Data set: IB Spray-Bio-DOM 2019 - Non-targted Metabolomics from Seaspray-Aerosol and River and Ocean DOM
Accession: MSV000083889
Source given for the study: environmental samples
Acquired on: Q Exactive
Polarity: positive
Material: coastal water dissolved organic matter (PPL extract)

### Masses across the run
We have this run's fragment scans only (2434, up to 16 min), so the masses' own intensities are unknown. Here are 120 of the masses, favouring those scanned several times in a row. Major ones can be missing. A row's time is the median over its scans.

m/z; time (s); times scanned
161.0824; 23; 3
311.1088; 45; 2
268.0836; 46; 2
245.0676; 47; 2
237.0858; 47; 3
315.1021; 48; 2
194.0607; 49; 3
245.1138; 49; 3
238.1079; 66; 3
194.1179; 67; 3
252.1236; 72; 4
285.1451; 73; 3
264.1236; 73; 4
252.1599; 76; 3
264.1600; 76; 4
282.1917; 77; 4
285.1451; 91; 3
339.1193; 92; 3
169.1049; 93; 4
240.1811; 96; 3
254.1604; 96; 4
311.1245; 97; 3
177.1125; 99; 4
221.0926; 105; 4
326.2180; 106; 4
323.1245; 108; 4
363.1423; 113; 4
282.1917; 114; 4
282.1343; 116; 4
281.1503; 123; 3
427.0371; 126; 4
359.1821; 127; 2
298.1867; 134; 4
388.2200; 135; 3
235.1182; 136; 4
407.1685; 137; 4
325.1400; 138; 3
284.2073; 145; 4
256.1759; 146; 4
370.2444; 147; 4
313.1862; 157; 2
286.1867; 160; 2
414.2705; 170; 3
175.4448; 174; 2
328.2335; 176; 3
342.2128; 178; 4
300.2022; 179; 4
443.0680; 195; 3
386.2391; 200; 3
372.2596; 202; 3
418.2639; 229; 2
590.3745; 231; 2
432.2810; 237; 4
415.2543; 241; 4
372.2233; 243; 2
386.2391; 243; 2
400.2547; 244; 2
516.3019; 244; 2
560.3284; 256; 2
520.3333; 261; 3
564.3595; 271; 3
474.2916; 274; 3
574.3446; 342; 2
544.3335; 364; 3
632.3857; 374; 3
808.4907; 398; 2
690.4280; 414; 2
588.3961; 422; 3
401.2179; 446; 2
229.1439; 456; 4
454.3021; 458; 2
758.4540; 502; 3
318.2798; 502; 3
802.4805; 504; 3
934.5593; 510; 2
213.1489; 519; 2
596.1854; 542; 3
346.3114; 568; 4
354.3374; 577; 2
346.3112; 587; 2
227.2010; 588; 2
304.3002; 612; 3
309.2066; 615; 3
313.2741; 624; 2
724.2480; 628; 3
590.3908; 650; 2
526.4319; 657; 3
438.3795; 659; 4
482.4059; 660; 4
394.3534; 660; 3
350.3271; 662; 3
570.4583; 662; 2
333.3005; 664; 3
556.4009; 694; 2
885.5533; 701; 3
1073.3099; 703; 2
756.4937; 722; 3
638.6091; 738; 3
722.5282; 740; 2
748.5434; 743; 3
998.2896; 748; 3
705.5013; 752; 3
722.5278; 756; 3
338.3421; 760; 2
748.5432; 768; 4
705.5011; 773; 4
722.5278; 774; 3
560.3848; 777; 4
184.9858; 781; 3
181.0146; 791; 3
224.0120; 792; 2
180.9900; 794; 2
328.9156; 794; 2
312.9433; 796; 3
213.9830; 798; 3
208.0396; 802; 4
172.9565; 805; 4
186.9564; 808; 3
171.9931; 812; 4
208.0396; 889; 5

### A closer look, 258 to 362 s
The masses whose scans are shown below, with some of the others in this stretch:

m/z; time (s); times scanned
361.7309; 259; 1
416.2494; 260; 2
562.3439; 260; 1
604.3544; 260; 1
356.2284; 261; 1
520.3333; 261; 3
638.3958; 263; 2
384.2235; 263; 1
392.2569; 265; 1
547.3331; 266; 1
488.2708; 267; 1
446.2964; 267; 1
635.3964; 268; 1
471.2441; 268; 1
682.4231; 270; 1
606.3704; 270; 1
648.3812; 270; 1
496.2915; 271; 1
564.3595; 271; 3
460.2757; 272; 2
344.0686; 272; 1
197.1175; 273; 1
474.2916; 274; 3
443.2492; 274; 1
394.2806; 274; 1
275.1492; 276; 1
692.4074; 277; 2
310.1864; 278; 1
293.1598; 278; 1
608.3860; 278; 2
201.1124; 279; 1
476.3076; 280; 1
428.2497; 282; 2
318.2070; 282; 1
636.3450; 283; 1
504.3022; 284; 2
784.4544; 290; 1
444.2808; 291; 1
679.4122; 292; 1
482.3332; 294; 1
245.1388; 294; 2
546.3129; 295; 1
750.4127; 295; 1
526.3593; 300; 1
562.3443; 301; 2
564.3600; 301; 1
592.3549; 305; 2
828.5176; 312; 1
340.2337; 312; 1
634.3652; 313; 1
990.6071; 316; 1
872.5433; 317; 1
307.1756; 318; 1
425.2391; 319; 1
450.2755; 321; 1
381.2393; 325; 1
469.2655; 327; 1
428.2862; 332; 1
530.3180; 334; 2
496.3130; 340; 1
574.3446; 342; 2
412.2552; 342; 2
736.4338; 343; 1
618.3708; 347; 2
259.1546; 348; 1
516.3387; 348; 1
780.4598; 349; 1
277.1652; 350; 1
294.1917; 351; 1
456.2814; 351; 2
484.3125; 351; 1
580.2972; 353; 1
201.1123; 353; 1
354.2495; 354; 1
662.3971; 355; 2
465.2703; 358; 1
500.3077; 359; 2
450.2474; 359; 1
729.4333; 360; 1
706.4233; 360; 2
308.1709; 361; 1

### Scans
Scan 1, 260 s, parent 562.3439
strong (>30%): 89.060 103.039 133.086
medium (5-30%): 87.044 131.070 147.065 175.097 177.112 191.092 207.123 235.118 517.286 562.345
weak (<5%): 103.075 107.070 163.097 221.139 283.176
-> Ion C24H52NO13+, likely [M+NH4]+ of C24H48O13; structure open. Class: Carboxylic acids and derivatives.
Annotated peaks: 562.345 = C24H52NO13+ precursor; 517.286 = C22H45O13+ (loss of C2H7N); 235.118 = C10H19O6+; 221.139 = C10H21O5+; 207.123 = C9H19O5+; 191.092 = C8H15O5+; 177.112 = C8H17O4+; 175.097 = C8H15O4+; 147.065 = C6H11O4+; 131.070 = C6H11O3+; 103.039 = C4H7O3+; 89.060 = C4H9O2+; 87.044 = C4H7O2+
Structure candidates for C24H48O13 [M+NH4]+, most likely first: CCOC(=O)COCCOCCOCCOCCOCCOCCOCCOCCOCCOCCO (in silico): 0.19; COC(=O)CCOCCOCCOCCOCCOCCOCCOCCOCCOCCOCCO: 0.03; something else: 0.78

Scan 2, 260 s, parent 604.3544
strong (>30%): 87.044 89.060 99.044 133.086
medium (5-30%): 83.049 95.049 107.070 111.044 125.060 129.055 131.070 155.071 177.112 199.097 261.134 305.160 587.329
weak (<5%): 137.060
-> Ion C26H54NO14+, likely [M+NH4]+ of C26H50O14; structure open.
Annotated peaks: 587.329 = C26H51O14+ (loss of NH3); 305.160 = C14H25O7+; 261.134 = C12H21O6+; 199.097 = C10H15O4+; 177.112 = C8H17O4+; 155.071 = C8H11O3+; 137.060 = C8H9O2+; 131.070 = C6H11O3+; 129.055 = C6H9O3+; 125.060 = C7H9O2+; 111.044 = C6H7O2+; 107.070 = C4H11O3+; 99.044 = C5H7O2+; 95.049 = C6H7O+; 89.060 = C4H9O2+; 87.044 = C4H7O2+; 83.049 = C5H7O+

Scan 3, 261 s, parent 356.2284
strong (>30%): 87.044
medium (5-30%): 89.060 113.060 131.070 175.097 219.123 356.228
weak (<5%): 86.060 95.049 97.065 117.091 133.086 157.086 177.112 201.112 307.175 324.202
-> Ion C15H34NO8+, likely [M+NH4]+ of C15H30O8; structure open.
Annotated peaks: 356.228 = C15H34NO8+ precursor; 324.202 = C14H30NO7+ (loss of CH4O); 175.097 = C8H15O4+; 131.070 = C6H11O3+; 113.060 = C6H9O2+; 89.060 = C4H9O2+; 87.044 = C4H7O2+

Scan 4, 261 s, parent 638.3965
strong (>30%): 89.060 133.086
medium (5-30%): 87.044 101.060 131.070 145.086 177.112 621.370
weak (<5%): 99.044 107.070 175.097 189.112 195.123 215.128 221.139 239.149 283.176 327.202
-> Ion C27H60NO15+, likely [M+NH4]+ of C27H56O15; structure open. Class: Glycerolipids.
Annotated peaks: 621.370 = C27H57O15+ (loss of NH3); 283.176 = C12H27O7+; 239.149 = C10H23O6+; 177.112 = C8H17O4+; 145.086 = C7H13O3+; 131.070 = C6H11O3+; 101.060 = C5H9O2+; 89.060 = C4H9O2+; 87.044 = C4H7O2+
Structure candidates for C27H56O15 [M+NH4]+, most likely first: OCCOCCOCCOCCOCCOCCOCCOCCOCCOCCOCCOCOCCOCCO: 0.11; OCCOCCOCCOCCOCCOCCOCC(O)COCCOCCOCCOCCOCCOCCO (in silico): 0.10; something else: 0.79

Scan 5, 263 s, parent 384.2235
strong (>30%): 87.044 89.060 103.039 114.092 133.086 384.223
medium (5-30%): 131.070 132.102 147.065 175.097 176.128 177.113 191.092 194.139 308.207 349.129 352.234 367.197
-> The ion is C16H34NO9+.
Annotated peaks: 384.223 = C16H34NO9+ precursor; 367.197 = C16H31O9+ (loss of NH3); 308.207 = C14H30NO6+ (loss of C2H4O3); 194.139 = C8H20NO4+ (loss of C8H14O5); 191.092 = C8H15O5+ (loss of C8H19NO4); 177.113 = C8H17O4+; 176.128 = C8H18NO3+; 175.097 = C8H15O4+; 147.065 = C6H11O4+; 131.070 = C6H11O3+; 103.039 = C4H7O3+; 89.060 = C4H9O2+; 87.044 = C4H7O2+

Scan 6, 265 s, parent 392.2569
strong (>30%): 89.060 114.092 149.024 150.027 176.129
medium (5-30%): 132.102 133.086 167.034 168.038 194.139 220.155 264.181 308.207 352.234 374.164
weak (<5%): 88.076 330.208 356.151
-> Small ions: 132.102 C6H14NO2+, 114.092 C6H12NO+, 89.060 C4H9O2+. Often a marker: 89.060 (polyethylene glycol unit); isomers are possible.

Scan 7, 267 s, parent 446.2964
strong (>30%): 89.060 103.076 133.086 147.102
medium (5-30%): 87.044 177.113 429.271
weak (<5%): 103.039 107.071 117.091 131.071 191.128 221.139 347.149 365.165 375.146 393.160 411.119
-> Ion C19H44NO10+, likely [M+NH4]+ of C19H40O10; structure open. Class: Organooxygen compounds.
Annotated peaks: 429.271 = C19H41O10+ (loss of NH3); 177.113 = C8H17O4+; 147.102 = C7H15O3+; 103.076 = C5H11O2+; 89.060 = C4H9O2+; 87.044 = C4H7O2+
Structure candidates for C19H40O10 [M+NH4]+, most likely first: nonaethylene glycol monomethyl ether, COCCOCCOCCOCCOCCOCCOCCOCCOCCO: 0.50; something else: 0.50

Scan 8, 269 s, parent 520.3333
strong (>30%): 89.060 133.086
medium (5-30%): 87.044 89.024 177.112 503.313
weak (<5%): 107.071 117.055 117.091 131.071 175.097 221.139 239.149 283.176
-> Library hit: undecaethylene glycol; C22H46O12; [M+NH4]+; OCCOCCOCCOCCOCCOCCOCCOCCOCCOCCOCCO. Belongs to Organic oxygen compounds / Organooxygen compounds.
Annotated peaks: 221.139 = C10H21O5+ (*CCOCCOCCOCCOCCO); 177.112 = C8H17O4+ (*CCOCCOCCOCCO); 175.097 = C8H15O4+; 131.071 = C6H11O3+; 89.060 = C4H9O2+ (*CCOCCO); 87.044 = C4H7O2+

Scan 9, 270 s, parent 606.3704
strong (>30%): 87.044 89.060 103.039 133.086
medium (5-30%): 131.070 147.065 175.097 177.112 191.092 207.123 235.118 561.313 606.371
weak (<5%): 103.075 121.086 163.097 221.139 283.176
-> Ion C26H56NO14+, likely [M+NH4]+ of C26H52O14; structure open.
Annotated peaks: 606.371 = C26H56NO14+ precursor; 561.313 = C24H49O14+ (loss of C2H7N); 283.176 = C12H27O7+; 235.118 = C10H19O6+; 221.139 = C10H21O5+; 207.123 = C9H19O5+; 191.092 = C8H15O5+; 177.112 = C8H17O4+; 175.097 = C8H15O4+; 163.097 = C7H15O4+; 147.065 = C6H11O4+; 131.070 = C6H11O3+; 103.039 = C4H7O3+; 89.060 = C4H9O2+; 87.044 = C4H7O2+
Structure candidates for C26H52O14 [M+NH4]+, most likely first: CCOC(=O)COCCOCCOCCOCCOCCOCCOCCOCCOCCOCCOCCO (in silico): 0.11; COC(=O)CCOCCOCCOCCOCCOCCOCCOCCOCCOCCOCCOCCO: 0.06; something else: 0.83

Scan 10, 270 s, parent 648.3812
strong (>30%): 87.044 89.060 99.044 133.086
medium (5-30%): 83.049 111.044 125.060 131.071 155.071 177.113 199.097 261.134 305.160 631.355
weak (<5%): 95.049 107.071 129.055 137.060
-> Ion C28H58NO15+, likely [M+NH4]+ of C28H54O15; structure open.
Annotated peaks: 631.355 = C28H55O15+ (loss of NH3); 305.160 = C14H25O7+; 261.134 = C12H21O6+; 199.097 = C10H15O4+; 177.113 = C8H17O4+; 155.071 = C8H11O3+; 137.060 = C8H9O2+; 131.071 = C6H11O3+; 129.055 = C6H9O3+; 125.060 = C7H9O2+; 111.044 = C6H7O2+; 107.071 = C4H11O3+; 99.044 = C5H7O2+; 95.049 = C6H7O+; 89.060 = C4H9O2+; 87.044 = C4H7O2+; 83.049 = C5H7O+
Structure candidates for C28H54O15 [M+NH4]+, most likely first: OCCOCCOCCOCCOCCOCCOC1COC2C(OCCOCCOCCOCCOCCO)COC12 (in silico): 0.14; something else: 0.86

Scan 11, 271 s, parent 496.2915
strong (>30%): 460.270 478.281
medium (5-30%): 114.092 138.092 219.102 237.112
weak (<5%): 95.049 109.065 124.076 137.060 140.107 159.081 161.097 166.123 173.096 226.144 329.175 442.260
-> The ion is C26H42NO8+.
Annotated peaks: 478.281 = C26H40NO7+ (loss of H2O); 460.270 = C26H38NO6+ (loss of 2 H2O); 237.112 = C13H17O4+; 219.102 = C13H15O3+; 159.081 = C11H11O+; 138.092 = C8H12NO+; 114.092 = C6H12NO+

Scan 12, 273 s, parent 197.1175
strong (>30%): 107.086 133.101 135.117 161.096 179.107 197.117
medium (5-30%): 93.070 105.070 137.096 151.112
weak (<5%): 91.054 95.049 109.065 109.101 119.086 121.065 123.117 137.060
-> Level 2: Loliolide | C11H16O3 | [M+H]+ | CC1(C)CC(O)CC2(C)OC(=O)C=C12. Class: Organoheterocyclic compounds / Benzofurans.
Annotated peaks: 197.117 = C11H17O3+ precursor; 179.107 = C11H15O2+ (loss of H2O); 161.096 = C11H13O+ (loss of 2 H2O); 151.112 = C10H15O+ (loss of CH2O2); 137.096 = C9H13O+ (loss of C2H4O2); 137.060 = C8H9O2+ (loss of C3H8O); 135.117 = C10H15+ (loss of CH2O3); 123.117 = C9H15+ (loss of C2H2O3); 121.065 = C8H9O+ (loss of C3H8O2); 119.086 = C9H11+ (loss of C2H6O3); 109.101 = C8H13+ (loss of C3H4O3); 109.065 = C7H9O+ (loss of C4H8O2); 107.086 = C8H11+ (loss of C3H6O3); 105.070 = C8H9+ (loss of C3H8O3); 95.049 = C6H7O+ (loss of C5H10O2); 93.070 = C7H9+ (loss of C4H8O3); 91.054 = C7H7+ (loss of C4H10O3)

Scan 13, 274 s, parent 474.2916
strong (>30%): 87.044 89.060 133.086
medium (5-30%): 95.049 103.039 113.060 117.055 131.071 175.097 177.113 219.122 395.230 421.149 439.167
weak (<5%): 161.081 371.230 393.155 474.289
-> Ion C20H44NO11+, likely [M+NH4]+ of C20H40O11; structure open. Class: Organooxygen compounds.
Annotated peaks: 474.289 = C20H44NO11+ precursor; 219.122 = C10H19O5+; 177.113 = C8H17O4+; 175.097 = C8H15O4+; 161.081 = C7H13O4+; 131.071 = C6H11O3+; 117.055 = C5H9O3+; 113.060 = C6H9O2+; 103.039 = C4H7O3+; 95.049 = C6H7O+; 89.060 = C4H9O2+; 87.044 = C4H7O2+
Structure candidates for C20H40O11 [M+NH4]+, most likely first: CC(=O)OCCOCCOCCOCCOCCOCCOCCOCCOCCO (in silico): 0.23; something else: 0.77

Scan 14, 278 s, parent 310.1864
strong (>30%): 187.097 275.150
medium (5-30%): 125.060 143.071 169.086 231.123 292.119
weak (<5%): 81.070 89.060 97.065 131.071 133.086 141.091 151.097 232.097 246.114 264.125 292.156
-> Tentative composition C13H28NO7+. Much of the strong signal is not assigned to this ion.

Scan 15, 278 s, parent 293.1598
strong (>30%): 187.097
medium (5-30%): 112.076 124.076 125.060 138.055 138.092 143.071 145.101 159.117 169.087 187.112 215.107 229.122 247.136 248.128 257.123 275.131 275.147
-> Tentative composition C13H25O7+.
Annotated peaks: 187.097 = C9H15O4+ (loss of C4H10O3); 159.117 = C12H15+; 145.101 = C11H13+; 143.071 = C7H11O3+ (loss of C6H14O4); 125.060 = C7H9O2+
Structure candidates for C13H24O7 [M+H]+, most likely first: O=C(O)CCCCCC(=O)OCCOCCOCCO (in silico): 0.13; something else: 0.87

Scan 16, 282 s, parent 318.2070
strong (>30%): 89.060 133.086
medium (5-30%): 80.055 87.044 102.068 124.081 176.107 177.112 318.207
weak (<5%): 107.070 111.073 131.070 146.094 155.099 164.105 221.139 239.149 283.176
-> The ion is C19H28NO3+. This scan alone may not settle the call.
Annotated peaks: 318.207 = C19H28NO3+ precursor; 176.107 = C11H14NO+ (loss of C8H14O2); 87.044 = C4H7O2+

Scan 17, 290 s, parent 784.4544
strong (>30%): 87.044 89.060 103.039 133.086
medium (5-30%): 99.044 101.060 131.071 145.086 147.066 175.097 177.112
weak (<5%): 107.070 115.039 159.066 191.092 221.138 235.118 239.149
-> Small ions: 147.066 C6H11O4+, 145.086 C7H13O3+, 131.071 C6H11O3+, 103.039 C4H7O3+, 101.060 C5H9O2+, 99.044 C5H7O2+, 89.060 C4H9O2+, 87.044 C4H7O2+. Often a marker: 89.060 (polyethylene glycol unit); isomers are possible.

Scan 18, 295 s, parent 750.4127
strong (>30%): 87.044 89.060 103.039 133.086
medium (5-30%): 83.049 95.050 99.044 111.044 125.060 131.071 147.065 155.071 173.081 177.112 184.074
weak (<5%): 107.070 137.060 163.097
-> Ion C32H64NO18+, likely [M+NH4]+ of C32H60O18; structure open.
Annotated peaks: 177.112 = C8H17O4+; 173.081 = C8H13O4+; 163.097 = C7H15O4+; 155.071 = C8H11O3+; 147.065 = C6H11O4+; 137.060 = C8H9O2+; 131.071 = C6H11O3+; 125.060 = C7H9O2+; 111.044 = C6H7O2+; 107.070 = C4H11O3+; 103.039 = C4H7O3+; 99.044 = C5H7O2+; 95.050 = C6H7O+; 89.060 = C4H9O2+; 87.044 = C4H7O2+; 83.049 = C5H7O+

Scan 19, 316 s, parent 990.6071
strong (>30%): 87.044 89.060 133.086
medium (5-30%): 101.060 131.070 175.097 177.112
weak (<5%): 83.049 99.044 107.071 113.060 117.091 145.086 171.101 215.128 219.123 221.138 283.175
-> Small ions: 131.070 C6H11O3+, 101.060 C5H9O2+, 89.060 C4H9O2+, 87.044 C4H7O2+. Often a marker: 89.060 (polyethylene glycol unit); isomers are possible.

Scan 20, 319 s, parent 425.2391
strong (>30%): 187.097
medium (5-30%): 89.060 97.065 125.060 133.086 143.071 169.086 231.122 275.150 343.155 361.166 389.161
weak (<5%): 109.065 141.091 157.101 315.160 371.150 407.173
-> Tentative composition C19H37O10+. This ion alone may not settle the call.
Annotated peaks: 275.150 = C13H23O6+ (loss of C6H14O4); 231.122 = C11H19O5+ (loss of C8H18O5); 187.097 = C9H15O4+; 169.086 = C9H13O3+; 143.071 = C7H11O3+; 141.091 = C8H13O2+; 125.060 = C7H9O2+; 97.065 = C6H9O+; 89.060 = C4H9O2+

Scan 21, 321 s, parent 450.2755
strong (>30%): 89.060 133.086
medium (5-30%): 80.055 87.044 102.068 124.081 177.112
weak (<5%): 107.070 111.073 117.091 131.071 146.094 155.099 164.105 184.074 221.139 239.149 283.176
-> Small ions: 89.060 C4H9O2+, 87.044 C4H7O2+. Often a marker: 89.060 (polyethylene glycol unit); isomers are possible.

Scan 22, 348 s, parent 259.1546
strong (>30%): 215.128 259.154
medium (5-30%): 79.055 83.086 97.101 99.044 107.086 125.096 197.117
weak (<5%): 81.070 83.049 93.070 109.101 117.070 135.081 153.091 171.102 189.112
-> The ion is C13H23O5+.
Annotated peaks: 259.154 = C13H23O5+ precursor; 215.128 = C11H19O4+ (loss of C2H4O); 197.117 = C11H17O3+ (loss of C2H6O2); 135.081 = C9H11O+; 125.096 = C8H13O+ (loss of C5H10O4); 107.086 = C8H11+ (loss of C5H12O5); 99.044 = C5H7O2+ (loss of C8H16O3); 97.101 = C7H13+ (loss of C6H10O5); 83.086 = C6H11+ (loss of C7H12O5); 81.070 = C6H9+ (loss of C7H14O5); 79.055 = C6H7+ (loss of C7H16O5)

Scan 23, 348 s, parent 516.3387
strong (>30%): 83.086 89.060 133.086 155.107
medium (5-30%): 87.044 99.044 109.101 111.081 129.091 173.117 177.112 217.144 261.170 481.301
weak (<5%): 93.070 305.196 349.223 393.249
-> Ion C23H50NO11+, likely [M+NH4]+ of C23H46O11; structure open.
Annotated peaks: 481.301 = C23H45O10+ (loss of H2O + NH3); 261.170 = C13H25O5+; 217.144 = C11H21O4+; 177.112 = C8H17O4+; 173.117 = C9H17O3+; 155.107 = C9H15O2+; 129.091 = C7H13O2+; 111.081 = C7H11O+; 109.101 = C8H13+; 99.044 = C5H7O2+; 89.060 = C4H9O2+; 87.044 = C4H7O2+; 83.086 = C6H11+

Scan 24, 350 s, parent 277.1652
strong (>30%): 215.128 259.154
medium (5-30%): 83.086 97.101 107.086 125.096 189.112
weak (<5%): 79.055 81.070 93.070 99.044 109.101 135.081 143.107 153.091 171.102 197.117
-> Ion C13H25O6+, likely [M+H]+ of C13H24O6; structure open.
Annotated peaks: 259.154 = C13H23O5+ (loss of H2O); 215.128 = C11H19O4+ (loss of C2H6O2); 189.112 = C9H17O4+ (loss of C4H8O2); 125.096 = C8H13O+ (loss of C5H12O5); 107.086 = C8H11+; 97.101 = C7H13+ (loss of C6H12O6); 83.086 = C6H11+ (loss of C7H14O6)
Structure candidates for C13H24O6 [M+H]+, most likely first: bis(2-hydroxyethyl) nonanedioate, O=C(CCCCCCCC(=O)OCCO)OCCO: 0.48; 9-[2-(2-hydroxyethoxy)ethoxy]-9-oxononanoic acid, O=C(O)CCCCCCCC(=O)OCCOCCO: 0.10; something else: 0.42

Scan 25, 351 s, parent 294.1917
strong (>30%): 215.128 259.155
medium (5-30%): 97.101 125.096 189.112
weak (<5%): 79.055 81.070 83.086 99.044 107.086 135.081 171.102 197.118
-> Comes out with scan 24, and together they fit one molecule, C13H24O6, as [M+H]+ there and [M+NH4]+ here. That would make the ion C13H28NO6+.
Annotated peaks: 259.155 = C13H23O5+ (loss of H2O + NH3); 215.128 = C11H19O4+; 189.112 = C9H17O4+ (loss of C4H11NO2); 125.096 = C8H13O+; 97.101 = C7H13+ (loss of C6H15NO6)
Structure candidates for C13H24O6 [M+NH4]+, most likely first: bis(2-hydroxyethyl) nonanedioate, O=C(CCCCCCCC(=O)OCCO)OCCO: 0.43; 9-[2-(2-hydroxyethoxy)ethoxy]-9-oxononanoic acid, O=C(O)CCCCCCCC(=O)OCCOCCO: 0.18; bis(2-hydroxyethyl) 2,2-di(propan-2-yl)propanedioate, CC(C)C(C(=O)OCCO)(C(=O)OCCO)C(C)C: 0.07; something else: 0.32

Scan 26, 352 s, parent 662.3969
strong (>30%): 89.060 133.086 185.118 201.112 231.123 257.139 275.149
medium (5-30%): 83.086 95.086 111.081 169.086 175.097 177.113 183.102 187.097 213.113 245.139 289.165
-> Ion C29H60NO15+, likely [M+NH4]+ of C29H56O15; structure open.
Annotated peaks: 289.165 = C14H25O6+; 275.149 = C13H23O6+; 257.139 = C13H21O5+; 245.139 = C12H21O5+; 231.123 = C11H19O5+; 213.113 = C11H17O4+; 201.112 = C10H17O4+; 187.097 = C9H15O4+; 185.118 = C10H17O3+; 183.102 = C10H15O3+; 177.113 = C8H17O4+; 175.097 = C8H15O4+; 169.086 = C9H13O3+; 111.081 = C7H11O+; 95.086 = C7H11+; 89.060 = C4H9O2+; 83.086 = C6H11+

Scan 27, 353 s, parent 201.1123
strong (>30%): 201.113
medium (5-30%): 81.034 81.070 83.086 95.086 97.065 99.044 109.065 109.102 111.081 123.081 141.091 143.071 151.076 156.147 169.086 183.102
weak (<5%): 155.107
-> The ion is C10H17O4+.
Annotated peaks: 201.113 = C10H17O4+ precursor; 183.102 = C10H15O3+ (loss of H2O); 169.086 = C9H13O3+ (loss of CH4O); 155.107 = C9H15O2+ (loss of CH2O2); 151.076 = C9H11O2+; 143.071 = C7H11O3+ (loss of C3H6O); 141.091 = C8H13O2+ (loss of C2H4O2); 123.081 = C8H11O+ (loss of C2H6O3); 111.081 = C7H11O+ (loss of C3H6O3); 109.102 = C8H13+ (loss of C2H4O4); 109.065 = C7H9O+ (loss of C3H8O3); 99.044 = C5H7O2+ (loss of C5H10O2); 97.065 = C6H9O+ (loss of C4H8O3); 95.086 = C7H11+ (loss of C3H6O4); 83.086 = C6H11+ (loss of C4H6O4); 81.070 = C6H9+ (loss of C4H8O4); 81.034 = C5H5O+ (loss of C5H12O3)

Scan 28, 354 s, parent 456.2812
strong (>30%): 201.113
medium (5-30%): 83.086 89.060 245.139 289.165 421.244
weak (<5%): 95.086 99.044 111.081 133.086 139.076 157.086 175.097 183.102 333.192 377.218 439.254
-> Ion C20H42NO10+, likely [M+NH4]+ of C20H38O10; structure open.
Annotated peaks: 421.244 = C20H37O9+ (loss of H2O + NH3); 245.139 = C12H21O5+; 201.113 = C10H17O4+; 183.102 = C10H15O3+; 89.060 = C4H9O2+; 83.086 = C6H11+
Structure candidates for C20H38O10 [M+NH4]+, most likely first: O=C(O)CCCCCCC(=O)OCCOCCOCCOCCOCCOCCO (in silico): 0.18; something else: 0.82

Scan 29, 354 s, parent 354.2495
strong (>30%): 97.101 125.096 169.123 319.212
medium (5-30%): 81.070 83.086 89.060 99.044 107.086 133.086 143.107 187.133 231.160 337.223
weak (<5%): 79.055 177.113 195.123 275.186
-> Ion C16H36NO7+, likely [M+NH4]+ of C16H32O7; structure open.
Annotated peaks: 337.223 = C16H33O7+ (loss of NH3); 319.212 = C16H31O6+ (loss of H2O + NH3); 275.186 = C14H27O5+; 187.133 = C10H19O3+; 169.123 = C10H17O2+; 143.107 = C8H15O2+; 125.096 = C8H13O+; 107.086 = C8H11+; 99.044 = C5H7O2+; 97.101 = C7H13+; 89.060 = C4H9O2+; 83.086 = C6H11+; 81.070 = C6H9+; 79.055 = C6H7+

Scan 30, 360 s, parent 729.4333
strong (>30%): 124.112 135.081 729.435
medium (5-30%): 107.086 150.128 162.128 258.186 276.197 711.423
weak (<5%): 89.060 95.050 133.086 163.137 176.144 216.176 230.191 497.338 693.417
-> Tentative composition C40H61N2O10+.
Annotated peaks: 729.435 = C40H61N2O10+ precursor; 711.423 = C40H59N2O9+ (loss of H2O); 497.338 = C30H45N2O4+; 276.197 = C17H26NO2+; 258.186 = C17H24NO+; 230.191 = C16H24N+; 216.176 = C15H22N+; 176.144 = C12H18N+; 162.128 = C11H16N+; 150.128 = C10H16N+; 135.081 = C9H11O+; 124.112 = C8H14N+; 107.086 = C8H11+; 95.050 = C6H7O+

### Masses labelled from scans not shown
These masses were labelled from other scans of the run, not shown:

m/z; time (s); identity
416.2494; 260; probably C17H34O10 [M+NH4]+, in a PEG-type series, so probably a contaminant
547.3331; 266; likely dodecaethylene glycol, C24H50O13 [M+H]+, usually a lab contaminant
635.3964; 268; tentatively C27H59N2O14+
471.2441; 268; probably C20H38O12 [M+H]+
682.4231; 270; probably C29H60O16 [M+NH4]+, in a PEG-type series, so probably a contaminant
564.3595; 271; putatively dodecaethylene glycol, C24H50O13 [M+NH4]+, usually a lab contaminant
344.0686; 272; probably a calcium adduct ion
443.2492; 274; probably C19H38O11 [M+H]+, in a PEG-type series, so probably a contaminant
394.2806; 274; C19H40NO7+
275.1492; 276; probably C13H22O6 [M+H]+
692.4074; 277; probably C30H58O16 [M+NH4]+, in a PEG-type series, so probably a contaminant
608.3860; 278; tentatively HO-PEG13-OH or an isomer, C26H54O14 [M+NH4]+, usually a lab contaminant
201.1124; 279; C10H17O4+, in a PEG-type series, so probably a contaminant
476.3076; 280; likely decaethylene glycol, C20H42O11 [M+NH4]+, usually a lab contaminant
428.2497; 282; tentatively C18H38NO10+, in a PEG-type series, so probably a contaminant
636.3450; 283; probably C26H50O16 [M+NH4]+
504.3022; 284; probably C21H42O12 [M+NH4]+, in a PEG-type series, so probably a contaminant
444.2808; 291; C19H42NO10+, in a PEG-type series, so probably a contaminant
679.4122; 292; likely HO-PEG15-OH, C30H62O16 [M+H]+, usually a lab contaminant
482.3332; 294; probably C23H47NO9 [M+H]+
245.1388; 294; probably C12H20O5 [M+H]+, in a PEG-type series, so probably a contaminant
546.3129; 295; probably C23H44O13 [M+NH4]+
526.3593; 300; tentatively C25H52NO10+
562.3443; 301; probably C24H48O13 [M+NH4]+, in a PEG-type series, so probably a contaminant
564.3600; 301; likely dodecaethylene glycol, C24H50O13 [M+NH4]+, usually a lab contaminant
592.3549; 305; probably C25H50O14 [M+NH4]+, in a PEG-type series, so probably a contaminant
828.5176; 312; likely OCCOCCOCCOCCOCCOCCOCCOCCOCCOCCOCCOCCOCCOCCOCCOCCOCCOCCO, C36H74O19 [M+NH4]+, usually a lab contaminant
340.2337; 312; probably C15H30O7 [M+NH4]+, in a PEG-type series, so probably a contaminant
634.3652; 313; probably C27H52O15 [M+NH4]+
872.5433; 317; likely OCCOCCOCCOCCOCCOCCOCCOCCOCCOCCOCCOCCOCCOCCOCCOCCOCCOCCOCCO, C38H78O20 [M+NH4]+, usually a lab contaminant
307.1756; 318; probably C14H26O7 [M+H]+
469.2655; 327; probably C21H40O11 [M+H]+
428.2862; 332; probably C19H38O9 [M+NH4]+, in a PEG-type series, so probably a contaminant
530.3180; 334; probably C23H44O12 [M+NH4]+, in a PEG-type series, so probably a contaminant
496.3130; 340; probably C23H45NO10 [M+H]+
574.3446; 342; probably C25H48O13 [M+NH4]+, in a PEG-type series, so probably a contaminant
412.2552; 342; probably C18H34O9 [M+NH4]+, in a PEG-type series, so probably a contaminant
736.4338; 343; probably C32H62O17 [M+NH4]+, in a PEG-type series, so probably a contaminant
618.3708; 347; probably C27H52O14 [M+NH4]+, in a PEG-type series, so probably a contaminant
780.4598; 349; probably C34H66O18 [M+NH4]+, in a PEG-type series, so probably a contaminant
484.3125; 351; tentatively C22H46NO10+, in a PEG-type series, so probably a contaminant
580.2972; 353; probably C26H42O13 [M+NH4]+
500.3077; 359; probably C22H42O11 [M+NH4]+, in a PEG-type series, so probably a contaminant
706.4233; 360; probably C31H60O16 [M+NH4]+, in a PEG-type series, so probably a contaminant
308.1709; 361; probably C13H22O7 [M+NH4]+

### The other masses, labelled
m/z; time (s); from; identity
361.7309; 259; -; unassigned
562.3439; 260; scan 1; probably C24H48O13 [M+NH4]+, in a PEG-type series, so probably a contaminant
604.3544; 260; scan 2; probably C26H50O14 [M+NH4]+, in a PEG-type series, so probably a contaminant
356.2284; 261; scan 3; probably C15H30O8 [M+NH4]+, in a PEG-type series, so probably a contaminant
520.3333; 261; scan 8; putatively undecaethylene glycol, C22H46O12 [M+NH4]+, usually a lab contaminant
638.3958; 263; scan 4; probably C27H56O15 [M+NH4]+, in a PEG-type series, so probably a contaminant
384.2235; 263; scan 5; C16H34NO9+, in a PEG-type series, so probably a contaminant
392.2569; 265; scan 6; unassigned
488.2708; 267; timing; probably [M+NH4]+ of the molecule that gives 471.2441 (C20H38O12)
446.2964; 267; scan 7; probably C19H40O10 [M+NH4]+, in a PEG-type series, so probably a contaminant
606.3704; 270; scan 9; probably C26H52O14 [M+NH4]+, in a PEG-type series, so probably a contaminant
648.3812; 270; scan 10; probably C28H54O15 [M+NH4]+, in a PEG-type series, so probably a contaminant
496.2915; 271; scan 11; C26H42NO8+
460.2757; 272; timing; probably [M+NH4]+ of the molecule that gives 443.2492 (C19H38O11), in a PEG-type series, so probably a contaminant
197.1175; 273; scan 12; putatively Loliolide, C11H16O3 [M+H]+
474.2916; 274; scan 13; probably C20H40O11 [M+NH4]+, in a PEG-type series, so probably a contaminant
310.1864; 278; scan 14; tentatively C13H28NO7+ (the spectrum may be mixed), in a PEG-type series, so probably a contaminant
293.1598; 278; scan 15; tentatively C13H25O7+
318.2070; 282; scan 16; probably C19H28NO3+
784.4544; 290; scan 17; unassigned
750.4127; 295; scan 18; probably C32H60O18 [M+NH4]+
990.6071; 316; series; likely an ethoxylated polymer, one of a series with steps of C2H4O
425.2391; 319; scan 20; tentatively C19H37O10+
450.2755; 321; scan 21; unassigned
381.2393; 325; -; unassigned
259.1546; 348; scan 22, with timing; probably [M+H-H2O]+ of the molecule that gives 277.1652 (C13H24O6)
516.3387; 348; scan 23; probably C23H46O11 [M+NH4]+, in a PEG-type series, so probably a contaminant
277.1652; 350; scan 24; probably C13H24O6 [M+H]+
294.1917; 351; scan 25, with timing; probably [M+NH4]+ of the molecule that gives 277.1652 (C13H24O6)
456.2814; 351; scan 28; probably C20H38O10 [M+NH4]+, in a PEG-type series, so probably a contaminant
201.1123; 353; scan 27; C10H17O4+, in a PEG-type series, so probably a contaminant
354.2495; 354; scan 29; probably C16H32O7 [M+NH4]+, in a PEG-type series, so probably a contaminant
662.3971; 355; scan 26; probably C29H56O15 [M+NH4]+, in a PEG-type series, so probably a contaminant
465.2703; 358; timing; probably [M+H-H2O]+ of the molecule that gives 500.3077 (C22H42O11), in a PEG-type series, so probably a contaminant
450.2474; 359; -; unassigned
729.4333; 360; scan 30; tentatively C40H61N2O10+

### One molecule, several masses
- At 268 s, 2 masses probably come from one molecule, C20H38O12: 471.2441 [M+H]+ and 488.2708 [M+NH4]+.
- At 274 s, 2 masses probably come from one molecule, C19H38O11, in a PEG-type series, so probably a contaminant: 443.2492 [M+H]+ and 460.2757 [M+NH4]+.
- At 350 s, 3 masses probably come from one molecule, C13H24O6: 277.1652 [M+H]+, 294.1917 [M+NH4]+ and 259.1546 [M+H-H2O]+.
- At 359 s, 2 masses probably come from one molecule, C22H42O11, in a PEG-type series, so probably a contaminant: 500.3077 [M+NH4]+ and 465.2703 [M+H-H2O]+.